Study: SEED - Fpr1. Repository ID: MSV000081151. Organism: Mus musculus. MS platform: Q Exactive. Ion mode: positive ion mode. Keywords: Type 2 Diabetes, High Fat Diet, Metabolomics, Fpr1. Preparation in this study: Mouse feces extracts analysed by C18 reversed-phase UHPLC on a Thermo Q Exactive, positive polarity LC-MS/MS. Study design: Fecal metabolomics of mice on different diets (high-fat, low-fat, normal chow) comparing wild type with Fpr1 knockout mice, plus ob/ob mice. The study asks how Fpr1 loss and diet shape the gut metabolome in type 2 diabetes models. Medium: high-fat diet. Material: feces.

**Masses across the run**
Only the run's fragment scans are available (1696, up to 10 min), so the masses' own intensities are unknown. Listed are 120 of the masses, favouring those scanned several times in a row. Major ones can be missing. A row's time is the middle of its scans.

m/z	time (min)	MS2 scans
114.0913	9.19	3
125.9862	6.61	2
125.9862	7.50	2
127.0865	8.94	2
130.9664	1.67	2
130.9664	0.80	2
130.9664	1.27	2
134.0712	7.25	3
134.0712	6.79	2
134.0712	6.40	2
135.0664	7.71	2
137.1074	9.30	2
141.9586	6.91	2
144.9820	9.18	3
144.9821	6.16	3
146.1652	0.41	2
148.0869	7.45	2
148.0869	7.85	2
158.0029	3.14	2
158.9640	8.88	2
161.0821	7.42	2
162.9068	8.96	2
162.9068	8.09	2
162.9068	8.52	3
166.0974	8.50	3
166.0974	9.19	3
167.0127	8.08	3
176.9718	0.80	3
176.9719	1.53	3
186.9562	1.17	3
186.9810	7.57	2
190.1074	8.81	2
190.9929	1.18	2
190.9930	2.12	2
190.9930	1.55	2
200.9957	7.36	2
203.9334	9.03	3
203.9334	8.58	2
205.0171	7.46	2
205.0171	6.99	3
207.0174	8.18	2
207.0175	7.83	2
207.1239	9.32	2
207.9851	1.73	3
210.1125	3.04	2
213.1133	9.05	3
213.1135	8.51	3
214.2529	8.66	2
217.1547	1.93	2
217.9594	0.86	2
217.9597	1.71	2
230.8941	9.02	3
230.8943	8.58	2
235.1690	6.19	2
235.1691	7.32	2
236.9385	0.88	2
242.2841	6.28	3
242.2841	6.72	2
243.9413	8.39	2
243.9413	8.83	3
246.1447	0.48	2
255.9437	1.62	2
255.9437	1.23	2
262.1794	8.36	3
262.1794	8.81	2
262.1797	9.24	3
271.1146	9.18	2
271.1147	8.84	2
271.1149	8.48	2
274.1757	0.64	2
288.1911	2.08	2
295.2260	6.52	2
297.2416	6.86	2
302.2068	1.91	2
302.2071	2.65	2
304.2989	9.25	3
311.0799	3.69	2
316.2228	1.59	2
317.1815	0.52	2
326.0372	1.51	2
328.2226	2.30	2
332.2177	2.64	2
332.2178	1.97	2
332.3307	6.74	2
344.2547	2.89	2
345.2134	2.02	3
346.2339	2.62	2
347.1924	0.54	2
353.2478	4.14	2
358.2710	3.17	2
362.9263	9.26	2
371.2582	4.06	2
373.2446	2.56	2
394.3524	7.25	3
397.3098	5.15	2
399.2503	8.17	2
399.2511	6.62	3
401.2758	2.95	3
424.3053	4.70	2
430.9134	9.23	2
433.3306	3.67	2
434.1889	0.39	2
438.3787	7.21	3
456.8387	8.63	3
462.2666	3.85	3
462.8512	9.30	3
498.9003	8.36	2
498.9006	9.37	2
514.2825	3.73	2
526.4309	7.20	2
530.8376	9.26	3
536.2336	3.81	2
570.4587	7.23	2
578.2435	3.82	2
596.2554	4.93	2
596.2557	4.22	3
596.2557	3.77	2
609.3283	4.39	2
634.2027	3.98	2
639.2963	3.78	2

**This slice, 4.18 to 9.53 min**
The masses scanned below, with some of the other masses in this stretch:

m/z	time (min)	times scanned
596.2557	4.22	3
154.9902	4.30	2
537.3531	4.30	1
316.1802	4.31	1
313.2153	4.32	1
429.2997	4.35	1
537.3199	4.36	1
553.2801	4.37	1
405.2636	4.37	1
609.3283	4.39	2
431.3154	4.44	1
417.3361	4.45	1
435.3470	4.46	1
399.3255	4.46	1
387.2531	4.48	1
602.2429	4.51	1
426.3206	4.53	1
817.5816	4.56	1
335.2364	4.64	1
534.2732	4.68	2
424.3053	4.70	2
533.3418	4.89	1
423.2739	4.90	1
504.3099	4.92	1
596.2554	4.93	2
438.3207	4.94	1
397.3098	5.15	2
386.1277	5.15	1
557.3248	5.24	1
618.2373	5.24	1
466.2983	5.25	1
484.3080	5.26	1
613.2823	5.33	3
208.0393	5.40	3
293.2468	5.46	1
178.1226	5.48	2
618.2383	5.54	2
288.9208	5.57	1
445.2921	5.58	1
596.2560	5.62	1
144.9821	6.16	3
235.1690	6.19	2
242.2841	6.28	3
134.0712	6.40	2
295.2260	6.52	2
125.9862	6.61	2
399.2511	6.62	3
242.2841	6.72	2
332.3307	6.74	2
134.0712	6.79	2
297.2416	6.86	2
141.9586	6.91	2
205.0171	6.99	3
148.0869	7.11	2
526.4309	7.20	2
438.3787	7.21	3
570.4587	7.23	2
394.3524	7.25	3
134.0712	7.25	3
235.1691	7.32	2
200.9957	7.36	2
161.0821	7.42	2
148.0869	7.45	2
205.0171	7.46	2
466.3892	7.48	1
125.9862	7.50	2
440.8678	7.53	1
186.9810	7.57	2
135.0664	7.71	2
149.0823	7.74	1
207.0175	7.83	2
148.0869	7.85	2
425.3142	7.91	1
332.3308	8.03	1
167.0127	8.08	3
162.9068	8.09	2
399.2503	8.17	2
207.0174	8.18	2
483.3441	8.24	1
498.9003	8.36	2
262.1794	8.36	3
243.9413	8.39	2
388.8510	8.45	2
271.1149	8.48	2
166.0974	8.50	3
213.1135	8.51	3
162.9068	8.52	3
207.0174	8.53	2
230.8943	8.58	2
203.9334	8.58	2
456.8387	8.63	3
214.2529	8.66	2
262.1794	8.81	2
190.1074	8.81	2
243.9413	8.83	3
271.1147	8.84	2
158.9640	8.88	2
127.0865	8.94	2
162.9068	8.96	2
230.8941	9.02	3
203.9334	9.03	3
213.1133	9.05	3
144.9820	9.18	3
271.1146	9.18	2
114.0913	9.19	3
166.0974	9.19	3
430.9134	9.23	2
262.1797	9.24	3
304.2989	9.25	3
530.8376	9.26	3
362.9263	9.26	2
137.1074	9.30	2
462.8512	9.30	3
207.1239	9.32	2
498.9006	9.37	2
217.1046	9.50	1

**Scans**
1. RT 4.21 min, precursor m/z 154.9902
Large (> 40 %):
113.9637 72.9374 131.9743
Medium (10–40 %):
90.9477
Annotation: Reads as inorganic or metal-containing ion.

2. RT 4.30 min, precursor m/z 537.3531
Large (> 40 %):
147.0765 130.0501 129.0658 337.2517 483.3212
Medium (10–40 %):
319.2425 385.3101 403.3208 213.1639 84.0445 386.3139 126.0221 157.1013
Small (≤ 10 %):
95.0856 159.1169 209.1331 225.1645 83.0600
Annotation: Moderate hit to Gln-CA, CC(CCC(=O)NC(CCC(N)=O)C(=O)O)C1CCC2C3C(O)CC4CC(O)CCC4(C)C3CC(O)C12C; C29H48N2O7 as [M+H]+. The formula is firmer than the structure. Alternative with the same formula: Gln-aMCA (CC(CCC(=O)NC(CCC(N)=O)C(=O)O)C1CCC2C3C(O)C(O)C4CC(O)CCC4(C)C3CCC12C).
Peak formulas, by exact mass: 483.3212 = C29H43N2O4+ loss of 3 H2O | 225.1645 = C17H21+ | 213.1639 = C16H21+ | 209.1331 = C16H17+ | 159.1169 = C12H15+ | 157.1013 = C12H13+ | 147.0765 = C5H11N2O3+ | 130.0501 = C5H8NO3+ | 129.0658 = C5H9N2O2+ | 95.0856 = C7H11+ | 84.0445 = C4H6NO+ | 83.0600 = C4H7N2+

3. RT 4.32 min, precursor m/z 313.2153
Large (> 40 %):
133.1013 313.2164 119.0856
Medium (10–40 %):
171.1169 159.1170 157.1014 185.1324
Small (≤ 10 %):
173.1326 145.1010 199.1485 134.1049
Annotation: The ion is C21H29O2+.
Peak formulas, by exact mass: 313.2164 = precursor | 199.1485 = C15H19+ | 185.1324 = C14H17+ | 173.1326 = C13H17+ | 171.1169 = C13H15+ | 159.1170 = C12H15+ | 157.1014 = C12H13+ | 145.1010 = C11H13+ | 133.1013 = C10H13+ | 119.0856 = C9H11+

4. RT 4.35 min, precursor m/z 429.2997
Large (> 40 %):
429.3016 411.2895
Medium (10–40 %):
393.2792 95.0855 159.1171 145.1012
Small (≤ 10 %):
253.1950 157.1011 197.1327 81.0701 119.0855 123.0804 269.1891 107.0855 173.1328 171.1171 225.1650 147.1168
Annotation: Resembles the [M+H-2H2O]+ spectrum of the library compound (CC(CCCC(C)C1CCC2C3C(O)CC4CC(O)C(O)CC4(C)C3CC(O)C12C)C(=O)O, m/z 431.3156); the precursor differs by -H2. Ion formula C27H41O4+. The scaffold is a hypothesis.
Peak formulas, by exact mass: 429.3016 = precursor | 411.2895 = C27H39O3+ loss of H2O | 393.2792 = C27H37O2+ loss of 2 H2O | 269.1891 = C19H25O+ | 253.1950 = C19H25+ | 197.1327 = C15H17+ | 173.1328 = C13H17+ | 171.1171 = C13H15+ | 159.1171 = C12H15+ | 157.1011 = C12H13+ | 147.1168 = C11H15+ | 145.1012 = C11H13+ | 119.0855 = C9H11+ | 107.0855 = C8H11+ | 95.0855 = C7H11+

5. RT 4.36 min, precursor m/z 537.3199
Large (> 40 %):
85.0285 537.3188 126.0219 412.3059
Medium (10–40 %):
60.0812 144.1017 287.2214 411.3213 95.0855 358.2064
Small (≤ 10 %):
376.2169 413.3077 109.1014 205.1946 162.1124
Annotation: Ion C25H49N2O8S+, likely [M+H]+ of C25H48N2O8S; structure open. Likely class: Fatty Acyls.
Peak formulas, by exact mass: 537.3188 = precursor | 412.3059 = C23H42NO5+ | 411.3213 = C23H43N2O4+ | 287.2214 = C16H31O4+ | 205.1946 = C15H25+ | 162.1124 = C7H16NO3+ | 144.1017 = C7H14NO2+ | 126.0219 = C2H8NO3S+ | 109.1014 = C8H13+ | 95.0855 = C7H11+ | 85.0285 = C4H5O2+ | 60.0812 = C3H10N+
Ranked candidates for C25H48N2O8S [M+H]+: C[N+](C)(C)CC(CC(=O)[O-])OC(=O)CCCCCCCCCCCCCCC(=O)NCCS(=O)(=O)O (in silico), p=21% | something else, p=79%

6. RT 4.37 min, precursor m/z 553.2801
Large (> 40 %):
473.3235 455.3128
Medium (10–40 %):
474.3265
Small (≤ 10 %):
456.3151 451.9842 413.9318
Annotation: Ion C27H46NaO8S+, likely [M+Na]+ of C27H46O8S; structure open. Likely class: Steroids and steroid derivatives.
Peak formulas, by exact mass: 473.3235 = C27H46NaO5+ loss of SO3 | 455.3128 = C27H44NaO4+ loss of H2O4S

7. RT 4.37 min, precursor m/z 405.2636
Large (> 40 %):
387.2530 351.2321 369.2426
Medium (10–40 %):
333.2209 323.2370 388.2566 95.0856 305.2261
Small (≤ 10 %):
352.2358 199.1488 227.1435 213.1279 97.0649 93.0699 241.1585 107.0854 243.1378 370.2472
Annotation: Ion C24H37O5+, likely [M+H]+ of C24H36O5; structure open. Likely class: Steroids and steroid derivatives.
Peak formulas, by exact mass: 387.2530 = C24H35O4+ loss of H2O | 369.2426 = C24H33O3+ loss of 2 H2O | 351.2321 = C24H31O2+ loss of 3 H2O | 333.2209 = C24H29O+ | 323.2370 = C23H31O+ | 305.2261 = C23H29+ | 243.1378 = C16H19O2+ | 241.1585 = C17H21O+ | 227.1435 = C16H19O+ | 213.1279 = C15H17O+ | 199.1488 = C15H19+ | 107.0854 = C8H11+ | 97.0649 = C6H9O+ | 95.0856 = C7H11+ | 93.0699 = C7H9+
Ranked candidates for C24H36O5 [M+H]+: 12alpha-hydroxy-3,7-diketocholanic acid, CC(CCC(=O)O)C1CCC2C3C(=O)CC4CC(=O)CCC4(C)C3CC(O)C12C, p=15% | 3alpha,12alpha-Dihydroxy-6-oxo-5beta-chol-7-en-24-oic Acid, CC(CCC(=O)O)C1CCC2C3=CC(=O)C4CC(O)CCC4(C)C3CC(O)C21C, p=9% | 6,7-diketolithocholic acid, CC(CCC(=O)O)C1CCC2C3C(=O)C(=O)C4CC(O)CCC4(C)C3CCC12C, p=4% | 3alpha-Hydroxy-1,7-dioxo-5beta-cholan-24-oic Acid, CC(CCC(=O)O)C1CCC2C3C(=O)CC4CC(O)CC(=O)C4(C)C3CCC12C, p=4% | 2beta,3beta-Dihydroxy-6-oxo-5alpha-chol-7-en-24-oic acid, CC(CCC(=O)O)C1CCC2C3=CC(=O)C4CC(O)C(O)CC4(C)C3CCC21C, p=3% | something else, p=65%

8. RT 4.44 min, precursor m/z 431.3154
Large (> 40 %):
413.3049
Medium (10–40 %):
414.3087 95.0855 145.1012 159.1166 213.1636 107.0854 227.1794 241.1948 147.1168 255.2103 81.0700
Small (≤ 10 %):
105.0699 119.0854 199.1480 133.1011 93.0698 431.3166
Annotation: The ion is C27H43O4+. Likely class: Steroids and steroid derivatives.
Peak formulas, by exact mass: 431.3166 = precursor | 413.3049 = C27H41O3+ loss of H2O | 255.2103 = C19H27+ | 241.1948 = C18H25+ | 227.1794 = C17H23+ | 213.1636 = C16H21+ | 199.1480 = C15H19+ | 159.1166 = C12H15+ | 147.1168 = C11H15+ | 145.1012 = C11H13+ | 133.1011 = C10H13+ | 119.0854 = C9H11+ | 107.0854 = C8H11+ | 105.0699 = C8H9+ | 95.0855 = C7H11+ | 93.0698 = C7H9+ | 81.0700 = C6H9+

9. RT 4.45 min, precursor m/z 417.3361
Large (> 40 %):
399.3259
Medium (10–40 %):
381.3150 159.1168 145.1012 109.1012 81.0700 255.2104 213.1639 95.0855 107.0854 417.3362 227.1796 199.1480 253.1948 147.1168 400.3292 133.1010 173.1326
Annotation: The ion is C27H45O3+. Likely class: Steroids and steroid derivatives.
Peak formulas, by exact mass: 417.3362 = precursor | 399.3259 = C27H43O2+ loss of H2O | 381.3150 = C27H41O+ loss of 2 H2O | 255.2104 = C19H27+ | 227.1796 = C17H23+ | 213.1639 = C16H21+ | 199.1480 = C15H19+ | 173.1326 = C13H17+ | 159.1168 = C12H15+ | 147.1168 = C11H15+ | 145.1012 = C11H13+ | 133.1010 = C10H13+ | 109.1012 = C8H13+ | 107.0854 = C8H11+ | 95.0855 = C7H11+ | 81.0700 = C6H9+

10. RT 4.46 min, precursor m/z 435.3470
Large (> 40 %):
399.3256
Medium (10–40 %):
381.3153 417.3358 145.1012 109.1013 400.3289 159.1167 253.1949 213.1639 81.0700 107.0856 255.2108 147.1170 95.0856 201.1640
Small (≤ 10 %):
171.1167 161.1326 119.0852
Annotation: [M+H-H2O]+ of C27H48O5; probably Latimerol, CC(CCCC(CO)CO)C1CCC2C3C(O)CC4CC(O)CCC4(C)C3CC(O)C12C or a near isomer. Likely class: Steroids and steroid derivatives.
Peak formulas, by exact mass: 417.3358 = C27H45O3+ loss of H2O | 399.3256 = C27H43O2+ loss of 2 H2O | 381.3153 = C27H41O+ loss of 3 H2O | 213.1639 = C16H21+ | 201.1640 = C15H21+ | 171.1167 = C13H15+ | 161.1326 = C12H17+ | 159.1167 = C12H15+ | 147.1170 = C11H15+ | 145.1012 = C11H13+ | 119.0852 = C9H11+ | 109.1013 = C8H13+ | 107.0856 = C8H11+ | 95.0856 = C7H11+ | 81.0700 = C6H9+

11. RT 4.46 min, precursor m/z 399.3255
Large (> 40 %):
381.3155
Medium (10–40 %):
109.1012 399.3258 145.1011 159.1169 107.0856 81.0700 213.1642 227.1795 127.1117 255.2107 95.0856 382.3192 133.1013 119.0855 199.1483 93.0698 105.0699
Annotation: The ion is C27H43O2+. Likely class: Steroids and steroid derivatives.
Peak formulas, by exact mass: 399.3258 = precursor | 381.3155 = C27H41O+ loss of H2O | 255.2107 = C19H27+ | 227.1795 = C17H23+ | 213.1642 = C16H21+ | 199.1483 = C15H19+ | 159.1169 = C12H15+ | 145.1011 = C11H13+ | 133.1013 = C10H13+ | 127.1117 = C8H15O+ | 119.0855 = C9H11+ | 109.1012 = C8H13+ | 107.0856 = C8H11+ | 105.0699 = C8H9+ | 95.0856 = C7H11+ | 93.0698 = C7H9+ | 81.0700 = C6H9+

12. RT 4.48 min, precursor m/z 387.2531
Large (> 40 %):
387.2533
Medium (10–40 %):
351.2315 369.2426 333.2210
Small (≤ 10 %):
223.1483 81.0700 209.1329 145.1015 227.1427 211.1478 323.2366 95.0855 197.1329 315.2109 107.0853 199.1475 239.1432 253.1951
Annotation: The ion is C24H35O4+. Likely class: Steroids and steroid derivatives.
Peak formulas, by exact mass: 387.2533 = precursor | 369.2426 = C24H33O3+ loss of H2O | 351.2315 = C24H31O2+ loss of 2 H2O | 333.2210 = C24H29O+ loss of 3 H2O | 323.2366 = C23H31O+ loss of CH2O2 + H2O | 315.2109 = C24H27+ | 253.1951 = C19H25+ | 239.1432 = C17H19O+ | 227.1427 = C16H19O+ | 223.1483 = C17H19+ | 211.1478 = C16H19+ | 209.1329 = C16H17+ | 199.1475 = C15H19+ | 197.1329 = C15H17+ | 145.1015 = C11H13+ | 107.0853 = C8H11+ | 95.0855 = C7H11+ | 81.0700 = C6H9+

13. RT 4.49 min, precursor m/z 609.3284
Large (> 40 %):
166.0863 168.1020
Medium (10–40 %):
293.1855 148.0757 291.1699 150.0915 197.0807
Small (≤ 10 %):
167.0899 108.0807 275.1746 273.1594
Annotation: The ion is C33H45N4O7+. Likely class: Tetrapyrroles and derivatives.
Peak formulas, by exact mass: 293.1855 = C16H25N2O3+ | 291.1699 = C16H23N2O3+ | 275.1746 = C16H23N2O2+ | 273.1594 = C16H21N2O2+ | 197.0807 = C10H13O4+ | 168.1020 = C9H14NO2+ | 166.0863 = C9H12NO2+ | 150.0915 = C9H12NO+ | 148.0757 = C9H10NO+ | 108.0807 = C7H10N+

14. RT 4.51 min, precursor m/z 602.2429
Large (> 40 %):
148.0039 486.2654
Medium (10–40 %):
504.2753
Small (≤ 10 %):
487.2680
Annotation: taurodeoxycholic acid 3-sulfate, CC(CCC(=O)NCCS(=O)(=O)O)C1CCC2C3CCC4CC(OS(=O)(=O)O)CCC4(C)C3CC(O)C12C or a close isomer (C26H45NO9S2, [M+Na]+). Likely class: Steroids and steroid derivatives.
Peak formulas, by exact mass: 504.2753 = C26H43NNaO5S+ loss of H2O4S | 486.2654 = C25H42O7S+•
Ranked candidates for C26H45NO9S2 [M+Na]+: taurodeoxycholic acid 3-sulfate, CC(CCC(=O)NCCS(=O)(=O)O)C1CCC2C3CCC4CC(OS(=O)(=O)O)CCC4(C)C3CC(O)C12C, p=35% | Taurochenodeoxycholic acid 3-sulfate, CC(CCC(=O)NCCS(=O)(=O)O)C1CCC2C3C(O)CC4CC(OS(=O)(=O)O)CCC4(C)C3CCC12C, p=8% | Taurochenodeoxycholic acid 7-sulfate, CC(CCC(=O)NCCS(=O)(=O)O)C1CCC2C3C(OS(=O)(=O)O)CC4CC(O)CCC4(C)C3CCC12C, p=5% | something else, p=52%

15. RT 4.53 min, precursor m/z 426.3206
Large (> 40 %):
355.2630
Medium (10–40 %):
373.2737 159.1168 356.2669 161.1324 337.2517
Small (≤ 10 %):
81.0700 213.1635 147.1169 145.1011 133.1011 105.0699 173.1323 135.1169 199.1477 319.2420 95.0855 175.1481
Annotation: [M+NH4]+ of C24H40O5, probably Muricholic acid, CC(CCC(=O)O)C1CCC2C3C(O)C(O)C4CC(O)CCC4(C)C3CCC12C. Likely class: Steroids and steroid derivatives.
Peak formulas, by exact mass: 373.2737 = C24H37O3+ loss of 2 H2O + NH3 | 355.2630 = C24H35O2+ | 337.2517 = C24H33O+ | 213.1635 = C16H21+ | 199.1477 = C15H19+ | 175.1481 = C13H19+ | 173.1323 = C13H17+ | 161.1324 = C12H17+ | 159.1168 = C12H15+ | 147.1169 = C11H15+ | 145.1011 = C11H13+ | 135.1169 = C10H15+ | 133.1011 = C10H13+ | 105.0699 = C8H9+ | 95.0855 = C7H11+ | 81.0700 = C6H9+
Ranked candidates for C24H40O5 [M+NH4]+: Muricholic acid, CC(CCC(=O)O)C1CCC2C3C(O)C(O)C4CC(O)CCC4(C)C3CCC12C, p=73% | CC(CCC(=O)O)C1CCC2C3C(O)CC4CC(O)CCC4(C)C3C(O)CC12C, p=5% | something else, p=22%

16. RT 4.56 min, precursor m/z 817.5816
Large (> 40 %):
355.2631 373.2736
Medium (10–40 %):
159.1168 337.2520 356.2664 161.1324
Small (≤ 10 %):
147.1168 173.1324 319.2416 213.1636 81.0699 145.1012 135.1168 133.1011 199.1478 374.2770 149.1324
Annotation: Elutes with scan 15, and the two masses fit one molecule, C24H40O5, as [M+NH4]+ there and [2M+H]+ here. So this ion is probably C48H81O10+.
Peak formulas, by exact mass: 373.2736 = C24H37O3+ | 355.2631 = C24H35O2+ | 337.2520 = C24H33O+ | 319.2416 = C24H31+ | 213.1636 = C16H21+ | 199.1478 = C15H19+ | 173.1324 = C13H17+ | 161.1324 = C12H17+ | 159.1168 = C12H15+ | 149.1324 = C11H17+ | 147.1168 = C11H15+ | 145.1012 = C11H13+ | 135.1168 = C10H15+ | 133.1011 = C10H13+ | 81.0699 = C6H9+

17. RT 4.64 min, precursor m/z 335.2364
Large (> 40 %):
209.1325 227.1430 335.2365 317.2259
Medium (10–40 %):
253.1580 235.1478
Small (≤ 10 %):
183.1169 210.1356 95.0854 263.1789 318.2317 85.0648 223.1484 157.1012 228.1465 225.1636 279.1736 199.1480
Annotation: Ion formula probably C24H31O+.
Peak formulas, by exact mass: 335.2365 = precursor | 317.2259 = C24H29+ loss of H2O | 279.1736 = C20H23O+ loss of C4H8 | 263.1789 = C20H23+ loss of C4H8O | 253.1580 = C18H21O+ loss of C6H10 | 235.1478 = C18H19+ | 227.1430 = C16H19O+ | 225.1636 = C17H21+ | 223.1484 = C17H19+ | 209.1325 = C16H17+ | 199.1480 = C15H19+ | 183.1169 = C14H15+ | 157.1012 = C12H13+ | 95.0854 = C7H11+ | 85.0648 = C5H9O+

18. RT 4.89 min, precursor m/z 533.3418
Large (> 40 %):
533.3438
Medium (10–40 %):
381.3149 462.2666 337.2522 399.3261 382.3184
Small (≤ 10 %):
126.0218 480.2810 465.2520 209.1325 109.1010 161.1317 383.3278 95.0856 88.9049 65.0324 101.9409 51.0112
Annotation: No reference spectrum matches. No formula scored well. Small ions: 109.1010 C8H13+, 95.0856 C7H11+.

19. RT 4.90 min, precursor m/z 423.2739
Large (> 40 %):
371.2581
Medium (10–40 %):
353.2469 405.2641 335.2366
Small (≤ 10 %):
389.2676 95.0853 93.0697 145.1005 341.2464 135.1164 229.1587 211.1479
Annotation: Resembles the [M+H]+ spectrum of a known compound (CC(CCC(=O)OCC=CCO)C1CCC2C3C(=O)C(O)C4CC(O)CCC4(C)C3CCC12C, m/z 477.3211); the precursor differs by -C4H6. That gives C24H38O6 ([M+H]+). The scaffold is a hypothesis.
Peak formulas, by exact mass: 405.2641 = C24H37O5+ loss of H2O | 211.1479 = C16H19+ | 145.1005 = C11H13+ | 135.1164 = C10H15+ | 95.0853 = C7H11+ | 93.0697 = C7H9+

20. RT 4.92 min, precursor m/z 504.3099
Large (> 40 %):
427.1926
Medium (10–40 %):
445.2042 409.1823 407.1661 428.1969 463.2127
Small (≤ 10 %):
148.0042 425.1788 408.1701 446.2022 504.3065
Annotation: Ion formula probably C27H47NNaO4S+. This ion alone may not settle the call. Much of the strong signal is not assigned to this ion.

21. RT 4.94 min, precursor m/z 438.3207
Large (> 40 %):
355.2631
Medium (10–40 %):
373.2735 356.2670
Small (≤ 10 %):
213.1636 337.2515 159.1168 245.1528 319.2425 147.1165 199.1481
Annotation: Ion formula probably C25H44NO5+.
Peak formulas, by exact mass: 373.2735 = C24H37O3+ | 355.2631 = C24H35O2+ | 337.2515 = C24H33O+ | 319.2425 = C24H31+ | 213.1636 = C16H21+ | 199.1481 = C15H19+ | 159.1168 = C12H15+ | 147.1165 = C11H15+

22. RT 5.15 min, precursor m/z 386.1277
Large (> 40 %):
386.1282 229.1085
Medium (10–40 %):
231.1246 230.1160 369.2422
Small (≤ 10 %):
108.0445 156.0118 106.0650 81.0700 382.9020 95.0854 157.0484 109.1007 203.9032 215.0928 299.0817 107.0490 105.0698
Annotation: Ion C18H20N5O3S+, likely [M+H]+ of C18H19N5O3S; structure open. Likely class: Benzene and substituted derivatives.
Peak formulas, by exact mass: 386.1282 = precursor | 231.1246 = C12H15N4O+ | 230.1160 = C12H14N4O+• | 229.1085 = C12H13N4O+ | 215.0928 = C11H11N4O+ | 156.0118 = C6H6NO2S+ | 109.1007 = C8H13+ | 108.0445 = C6H6NO+ | 107.0490 = C7H7O+ | 106.0650 = C7H8N+ | 105.0698 = C8H9+ | 95.0854 = C7H11+ | 81.0700 = C6H9+

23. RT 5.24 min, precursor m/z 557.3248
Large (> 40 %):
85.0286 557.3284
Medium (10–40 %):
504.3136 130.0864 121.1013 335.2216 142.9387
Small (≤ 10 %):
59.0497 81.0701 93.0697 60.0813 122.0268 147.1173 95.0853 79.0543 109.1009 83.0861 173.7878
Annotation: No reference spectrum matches. No formula scored well. Small ions: 147.1173 C11H15+, 130.0864 C6H12NO2+, 121.1013 C9H13+, 109.1009 C8H13+, 95.0853 C7H11+, 93.0697 C7H9+, 85.0286 C4H5O2+, 83.0861 C6H11+, 81.0701 C6H9+, 79.0543 C6H7+, 60.0813 C3H10N+, 59.0497 C3H7O+. Often a marker: 85.0286 (the acylcarnitine marker); isomers are possible.

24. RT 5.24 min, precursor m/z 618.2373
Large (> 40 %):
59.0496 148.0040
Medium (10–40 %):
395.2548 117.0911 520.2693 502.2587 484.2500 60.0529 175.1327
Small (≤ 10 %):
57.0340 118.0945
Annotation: Ion C26H45NNaO10S2+, likely [M+Na]+ of C26H45NO10S2; structure open. Likely class: Steroids and steroid derivatives.
Peak formulas, by exact mass: 520.2693 = C26H43NNaO6S+ loss of H2O4S | 484.2500 = C25H40O7S+• | 175.1327 = C9H19O3+ | 148.0040 = C2H7NNaO3S+ | 117.0911 = C6H13O2+ | 59.0496 = C3H7O+ | 57.0340 = C3H5O+

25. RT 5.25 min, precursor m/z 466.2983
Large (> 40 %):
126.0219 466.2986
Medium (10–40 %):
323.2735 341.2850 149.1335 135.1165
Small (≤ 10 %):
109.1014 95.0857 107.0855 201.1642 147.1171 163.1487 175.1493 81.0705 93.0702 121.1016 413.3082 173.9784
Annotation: The ion is C26H44NO4S+. Likely class: Steroids and steroid derivatives.
Peak formulas, by exact mass: 466.2986 = precursor | 341.2850 = C24H37O+ | 323.2735 = C24H35+ | 201.1642 = C15H21+ | 163.1487 = C12H19+ | 149.1335 = C11H17+ | 147.1171 = C11H15+ | 135.1165 = C10H15+ | 126.0219 = C2H8NO3S+ | 121.1016 = C9H13+ | 109.1014 = C8H13+ | 107.0855 = C8H11+ | 95.0857 = C7H11+ | 93.0702 = C7H9+ | 81.0705 = C6H9+

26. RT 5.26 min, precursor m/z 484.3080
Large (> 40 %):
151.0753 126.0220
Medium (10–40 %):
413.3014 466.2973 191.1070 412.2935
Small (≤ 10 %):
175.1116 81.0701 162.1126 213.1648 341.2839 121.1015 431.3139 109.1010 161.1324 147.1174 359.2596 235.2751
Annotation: Taurolithocholic acid, CC(CCC(=O)NCCS(=O)(=O)O)C1CCC2C3CCC4CC(O)CCC4(C)C3CCC12C or a close isomer (C26H45NO5S, [M+H]+). Likely class: Steroids and steroid derivatives.
Peak formulas, by exact mass: 466.2973 = C26H44NO4S+ loss of H2O | 341.2839 = C24H37O+ | 191.1070 = C12H15O2+ | 175.1116 = C12H15O+ | 162.1126 = C7H16NO3+ | 161.1324 = C12H17+ | 151.0753 = C9H11O2+ | 147.1174 = C11H15+ | 126.0220 = C2H8NO3S+ | 121.1015 = C9H13+ | 109.1010 = C8H13+ | 81.0701 = C6H9+
Ranked candidates for C26H45NO5S [M+H]+: Taurolithocholic acid, CC(CCC(=O)NCCS(=O)(=O)O)C1CCC2C3CCC4CC(O)CCC4(C)C3CCC12C, p=33% | CC(CCC(=O)NCCS(=O)(=O)O)C1CCC2C3C(O)CC4CCCCC4(C)C3CCC12C, p=8% | CC(CCC(=O)NCCS(=O)(=O)O)C1CCC2C3CCC4CC(O)CCC4(C)C3CC(C)C12, p=4% | something else, p=55%

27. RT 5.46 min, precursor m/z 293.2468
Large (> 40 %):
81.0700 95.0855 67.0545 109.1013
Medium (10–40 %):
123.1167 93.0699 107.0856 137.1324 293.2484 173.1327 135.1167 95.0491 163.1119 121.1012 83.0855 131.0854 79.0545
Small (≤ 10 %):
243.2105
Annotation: A weak lead: FA 18:3 methyl ester, C19H32O2, [M+H]+.
Peak formulas, by exact mass: 293.2484 = precursor | 243.2105 = C18H27+ | 163.1119 = C11H15O+ | 137.1324 = C10H17+ | 135.1167 = C10H15+ | 131.0854 = C10H11+ | 123.1167 = C9H15+ | 121.1012 = C9H13+ | 109.1013 = C8H13+ | 107.0856 = C8H11+ | 95.0855 = C7H11+ | 95.0491 = C6H7O+ | 93.0699 = C7H9+ | 83.0855 = C6H11+ | 81.0700 = C6H9+ | 79.0545 = C6H7+ | 67.0545 = C5H7+

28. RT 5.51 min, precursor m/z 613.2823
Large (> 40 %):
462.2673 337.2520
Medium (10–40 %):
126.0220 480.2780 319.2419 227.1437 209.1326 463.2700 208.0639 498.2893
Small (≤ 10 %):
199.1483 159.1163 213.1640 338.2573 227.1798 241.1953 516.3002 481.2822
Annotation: The ion is C26H49N2O10S2+.

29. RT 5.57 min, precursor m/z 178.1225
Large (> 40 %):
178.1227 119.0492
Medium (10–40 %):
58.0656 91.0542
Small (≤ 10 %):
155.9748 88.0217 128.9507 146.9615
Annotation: Ion C11H16NO+, likely [M+H]+ of C11H15NO; structure open. This scan alone may not settle the call.
Peak formulas, by exact mass: 178.1227 = precursor | 119.0492 = C8H7O+ loss of C3H9N | 91.0542 = C7H7+ loss of C4H9NO | 58.0656 = C3H8N+
Ranked candidates: trimethyl(phenacyl)azanium, C[N+](C)(C)CC(=O)c1ccccc1 as [M]+, p=7% | 5-cyclohex-2-en-1-ylpenta-2,4-dienamide, NC(=O)C=CC=CC1C=CCCC1 as [M+H]+ (in silico), p=3% | something else, p=90%

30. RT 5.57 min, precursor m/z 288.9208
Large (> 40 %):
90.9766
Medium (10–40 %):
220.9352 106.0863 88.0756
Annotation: Reads as inorganic or metal-containing ion.

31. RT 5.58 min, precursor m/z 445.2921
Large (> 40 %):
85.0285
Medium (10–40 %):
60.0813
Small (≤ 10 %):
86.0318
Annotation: Ion C25H42NaO5+, likely [M+Na]+ of C25H42O5; structure open. This ion alone may not settle the call.
Peak formulas, by exact mass: 85.0285 = C4H5O2+

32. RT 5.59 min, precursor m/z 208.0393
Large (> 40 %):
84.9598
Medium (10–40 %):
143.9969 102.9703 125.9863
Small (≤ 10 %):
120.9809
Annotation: Reads as calcium adduct ion (CaC7H10N3O2+).

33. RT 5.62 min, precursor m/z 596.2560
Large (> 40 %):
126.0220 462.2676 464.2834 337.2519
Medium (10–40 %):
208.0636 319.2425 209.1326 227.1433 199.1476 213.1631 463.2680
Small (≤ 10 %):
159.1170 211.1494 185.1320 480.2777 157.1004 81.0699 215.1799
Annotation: Tentatively 3-Sulfocholyltaurine, CC(CCC(=O)NCCS(=O)(=O)O)C1CCC2C3C(O)CC4CC(OS(=O)(=O)O)CCC4(C)C3CC(O)C12C or a related isomer (C26H45NO10S2, [M+H]+). Likely class: Steroids and steroid derivatives.
Peak formulas, by exact mass: 337.2519 = C24H33O+ | 319.2425 = C24H31+ | 227.1433 = C16H19O+ | 215.1799 = C16H23+ | 213.1631 = C16H21+ | 209.1326 = C16H17+ | 208.0636 = C7H14NO4S+ | 199.1476 = C15H19+ | 185.1320 = C14H17+ | 159.1170 = C12H15+ | 157.1004 = C12H13+ | 126.0220 = C2H8NO3S+ | 81.0699 = C6H9+
Ranked candidates for C26H45NO10S2 [M+H]+: 3-Sulfocholyltaurine, CC(CCC(=O)NCCS(=O)(=O)O)C1CCC2C3C(O)CC4CC(OS(=O)(=O)O)CCC4(C)C3CC(O)C12C, p=17% | CC(CCC(=O)NCCS(=O)(=O)O)C1CCC2C3C(OS(=O)(=O)O)CC4CC(O)CCC4(C)C3CC(O)C12C, p=9% | CC(CCC(=O)NCCS(=O)(=O)O)C1CCC2C3C(OS(=O)(=O)O)C(O)C4CC(O)CCC4(C)C3CCC12C, p=5% | something else, p=69%

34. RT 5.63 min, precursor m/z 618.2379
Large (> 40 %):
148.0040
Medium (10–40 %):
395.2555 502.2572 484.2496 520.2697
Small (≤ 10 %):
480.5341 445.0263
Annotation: Tentatively 3-Sulfocholyltaurine, CC(CCC(=O)NCCS(=O)(=O)O)C1CCC2C3C(O)CC4CC(OS(=O)(=O)O)CCC4(C)C3CC(O)C12C or a related isomer (C26H45NO10S2, [M+Na]+). Likely class: Steroids and steroid derivatives.
Peak formulas, by exact mass: 520.2697 = C26H43NNaO6S+ loss of H2O4S | 484.2496 = C25H40O7S+• | 148.0040 = C2H7NNaO3S+
Ranked candidates for C26H45NO10S2 [M+Na]+: 3-Sulfocholyltaurine, CC(CCC(=O)NCCS(=O)(=O)O)C1CCC2C3C(O)CC4CC(OS(=O)(=O)O)CCC4(C)C3CC(O)C12C, p=14% | CC(CCC(=O)NCCS(=O)(=O)O)C1CCC2C3C(OS(=O)(=O)O)CC4CC(O)CCC4(C)C3CC(O)C12C, p=9% | CC(CCC(=O)NCCS(=O)(=O)O)C1CCC2C3C(OS(=O)(=O)O)C(O)C4CC(O)CCC4(C)C3CCC12C, p=7% | something else, p=70%

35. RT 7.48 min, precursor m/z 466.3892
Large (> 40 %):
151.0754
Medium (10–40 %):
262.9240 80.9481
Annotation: Ion formula probably C28H52NO4+.
Peak formulas, by exact mass: 151.0754 = C9H11O2+

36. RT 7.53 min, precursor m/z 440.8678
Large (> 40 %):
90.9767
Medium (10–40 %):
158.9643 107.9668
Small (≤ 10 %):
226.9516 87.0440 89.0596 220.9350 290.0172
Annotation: Reads as inorganic or metal-containing ion.

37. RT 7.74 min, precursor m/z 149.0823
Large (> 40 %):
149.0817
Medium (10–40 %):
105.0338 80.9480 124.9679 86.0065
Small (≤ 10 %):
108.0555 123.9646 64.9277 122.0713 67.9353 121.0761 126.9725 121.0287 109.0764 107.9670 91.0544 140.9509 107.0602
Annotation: Ion formula probably C7H9N4+. This spectrum alone may not be enough to confirm it.

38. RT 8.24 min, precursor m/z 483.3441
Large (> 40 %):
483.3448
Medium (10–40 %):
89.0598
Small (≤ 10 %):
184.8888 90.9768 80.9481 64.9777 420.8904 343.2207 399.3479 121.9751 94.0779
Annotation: Ion formula probably C24H52O7P+.

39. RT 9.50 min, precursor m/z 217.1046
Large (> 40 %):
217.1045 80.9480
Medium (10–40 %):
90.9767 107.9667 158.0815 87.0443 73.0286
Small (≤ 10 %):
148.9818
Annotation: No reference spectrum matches. No formula scored well. Small ions: 158.0815 C7H12NO3+.

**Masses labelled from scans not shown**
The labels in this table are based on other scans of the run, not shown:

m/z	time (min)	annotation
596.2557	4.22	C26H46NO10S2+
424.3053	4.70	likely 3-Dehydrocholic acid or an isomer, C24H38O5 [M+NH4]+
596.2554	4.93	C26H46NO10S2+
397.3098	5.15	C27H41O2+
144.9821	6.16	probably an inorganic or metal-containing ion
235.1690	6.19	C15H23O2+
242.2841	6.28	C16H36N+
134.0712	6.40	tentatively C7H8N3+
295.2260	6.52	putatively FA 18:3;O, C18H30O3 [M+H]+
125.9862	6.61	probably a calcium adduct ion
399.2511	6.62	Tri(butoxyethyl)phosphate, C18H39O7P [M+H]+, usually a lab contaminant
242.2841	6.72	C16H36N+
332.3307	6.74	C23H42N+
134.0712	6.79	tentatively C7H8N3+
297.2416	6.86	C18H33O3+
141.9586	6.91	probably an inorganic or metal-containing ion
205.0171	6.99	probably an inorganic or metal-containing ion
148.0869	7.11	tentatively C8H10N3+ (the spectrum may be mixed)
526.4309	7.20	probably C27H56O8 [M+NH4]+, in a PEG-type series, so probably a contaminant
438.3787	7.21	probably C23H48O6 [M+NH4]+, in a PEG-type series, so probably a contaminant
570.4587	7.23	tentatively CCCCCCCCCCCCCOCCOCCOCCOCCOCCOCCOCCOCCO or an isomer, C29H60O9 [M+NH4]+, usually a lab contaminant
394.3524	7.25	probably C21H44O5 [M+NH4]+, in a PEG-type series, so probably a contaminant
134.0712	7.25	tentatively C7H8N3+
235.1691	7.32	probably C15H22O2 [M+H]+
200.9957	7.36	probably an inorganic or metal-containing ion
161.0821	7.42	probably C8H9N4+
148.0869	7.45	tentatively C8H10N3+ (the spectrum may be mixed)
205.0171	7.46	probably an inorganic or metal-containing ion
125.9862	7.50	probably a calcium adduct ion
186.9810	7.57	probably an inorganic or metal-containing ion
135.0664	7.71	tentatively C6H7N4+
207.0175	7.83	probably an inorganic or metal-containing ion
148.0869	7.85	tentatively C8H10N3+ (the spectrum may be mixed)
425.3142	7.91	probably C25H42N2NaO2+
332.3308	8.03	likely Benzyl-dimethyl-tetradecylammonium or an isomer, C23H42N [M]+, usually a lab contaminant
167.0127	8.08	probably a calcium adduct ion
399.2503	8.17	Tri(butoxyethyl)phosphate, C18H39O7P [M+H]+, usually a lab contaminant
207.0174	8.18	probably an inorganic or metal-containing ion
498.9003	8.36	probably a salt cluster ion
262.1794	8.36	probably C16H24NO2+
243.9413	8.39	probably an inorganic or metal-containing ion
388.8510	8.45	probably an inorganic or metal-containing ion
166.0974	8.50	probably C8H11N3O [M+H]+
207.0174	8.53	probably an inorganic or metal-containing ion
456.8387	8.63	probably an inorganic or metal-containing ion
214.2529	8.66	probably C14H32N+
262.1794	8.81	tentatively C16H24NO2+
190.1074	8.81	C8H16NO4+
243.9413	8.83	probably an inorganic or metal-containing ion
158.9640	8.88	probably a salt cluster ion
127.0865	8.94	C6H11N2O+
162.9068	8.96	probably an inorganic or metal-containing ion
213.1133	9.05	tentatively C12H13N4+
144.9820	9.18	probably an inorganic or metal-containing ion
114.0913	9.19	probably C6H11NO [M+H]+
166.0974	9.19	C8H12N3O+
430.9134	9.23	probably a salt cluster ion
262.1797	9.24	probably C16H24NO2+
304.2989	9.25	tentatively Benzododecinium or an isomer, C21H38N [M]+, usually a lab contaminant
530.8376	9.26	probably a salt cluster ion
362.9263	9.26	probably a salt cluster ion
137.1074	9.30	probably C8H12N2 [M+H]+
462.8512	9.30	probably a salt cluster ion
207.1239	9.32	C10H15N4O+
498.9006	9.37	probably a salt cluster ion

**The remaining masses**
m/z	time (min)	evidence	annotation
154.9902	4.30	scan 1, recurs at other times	probably an inorganic or metal-containing ion (perhaps background, or a peak's tail)
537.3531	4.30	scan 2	tentatively Gln-CA or an isomer, C29H48N2O7 [M+H]+
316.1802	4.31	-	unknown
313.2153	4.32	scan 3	C21H29O2+
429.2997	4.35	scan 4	C27H41O4+
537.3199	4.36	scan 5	probably C25H48N2O8S [M+H]+
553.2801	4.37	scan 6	probably C27H46O8S [M+Na]+
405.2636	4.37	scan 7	probably C24H36O5 [M+H]+
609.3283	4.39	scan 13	C33H45N4O7+
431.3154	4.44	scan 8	C27H43O4+
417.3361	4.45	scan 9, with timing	probably [M+H-2H2O]+ of the molecule that gives 435.3470 (likely Latimerol or an isomer)
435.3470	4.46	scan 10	likely Latimerol or an isomer, C27H48O5 [M+H-H2O]+
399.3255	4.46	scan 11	C27H43O2+
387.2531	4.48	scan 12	C24H35O4+
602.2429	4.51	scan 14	taurodeoxycholic acid 3-sulfate or an isomer, C26H45NO9S2 [M+Na]+
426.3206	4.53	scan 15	likely Muricholic acid, C24H40O5 [M+NH4]+
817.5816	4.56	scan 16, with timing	probably [2M+H]+ of the molecule that gives 426.3206 (likely Muricholic acid)
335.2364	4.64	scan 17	tentatively C24H31O+
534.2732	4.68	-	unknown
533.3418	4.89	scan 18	unknown
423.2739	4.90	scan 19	probably C24H38O6 [M+H]+
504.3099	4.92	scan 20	tentatively C27H47NNaO4S+ (the spectrum may be mixed)
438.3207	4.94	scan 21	tentatively C25H44NO5+
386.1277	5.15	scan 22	probably C18H19N5O3S [M+H]+
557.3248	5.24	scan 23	unknown
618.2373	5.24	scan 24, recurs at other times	probably C26H45NO10S2 [M+Na]+ (perhaps background, or a peak's tail)
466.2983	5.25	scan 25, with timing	probably [M+H-H2O]+ of the molecule that gives 484.3080 (Taurolithocholic acid or an isomer)
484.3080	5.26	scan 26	Taurolithocholic acid or an isomer, C26H45NO5S [M+H]+
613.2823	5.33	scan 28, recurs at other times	probably C26H49N2O10S2+ (perhaps background, or a peak's tail)
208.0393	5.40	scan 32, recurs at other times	probably a calcium adduct ion (perhaps background, or a peak's tail)
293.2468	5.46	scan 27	tentatively FA 18:3 methyl ester, C19H32O2 [M+H]+
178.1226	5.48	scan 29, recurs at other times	probably C11H15NO [M+H]+ (perhaps background, or a peak's tail)
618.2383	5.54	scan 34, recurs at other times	tentatively 3-Sulfocholyltaurine or an isomer, C26H45NO10S2 [M+Na]+ (perhaps background, or a peak's tail)
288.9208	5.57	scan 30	probably an inorganic or metal-containing ion
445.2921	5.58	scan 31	probably C25H42O5 [M+Na]+
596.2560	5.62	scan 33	tentatively 3-Sulfocholyltaurine or an isomer, C26H45NO10S2 [M+H]+
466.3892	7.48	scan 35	tentatively C28H52NO4+
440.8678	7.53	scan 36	probably an inorganic or metal-containing ion
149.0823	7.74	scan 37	tentatively C7H9N4+
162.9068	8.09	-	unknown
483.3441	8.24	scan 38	tentatively C24H52O7P+
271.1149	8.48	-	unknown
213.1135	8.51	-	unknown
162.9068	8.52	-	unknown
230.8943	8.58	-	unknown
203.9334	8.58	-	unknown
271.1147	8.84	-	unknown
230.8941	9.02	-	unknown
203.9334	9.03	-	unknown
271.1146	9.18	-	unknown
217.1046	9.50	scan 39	unknown

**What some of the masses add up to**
- At 4.46 min, 2 masses probably come from one molecule, likely Latimerol or an isomer (C27H48O5): 435.3470 [M+H-H2O]+ and 417.3361 [M+H-2H2O]+.
- At 4.53 min, 2 masses probably come from one molecule, likely Muricholic acid (C24H40O5): 426.3206 [M+NH4]+ and 817.5816 [2M+H]+.
- At 5.26 min, 2 masses probably come from one molecule, Taurolithocholic acid or an isomer (C26H45NO5S): 484.3080 [M+H]+ and 466.2983 [M+H-H2O]+.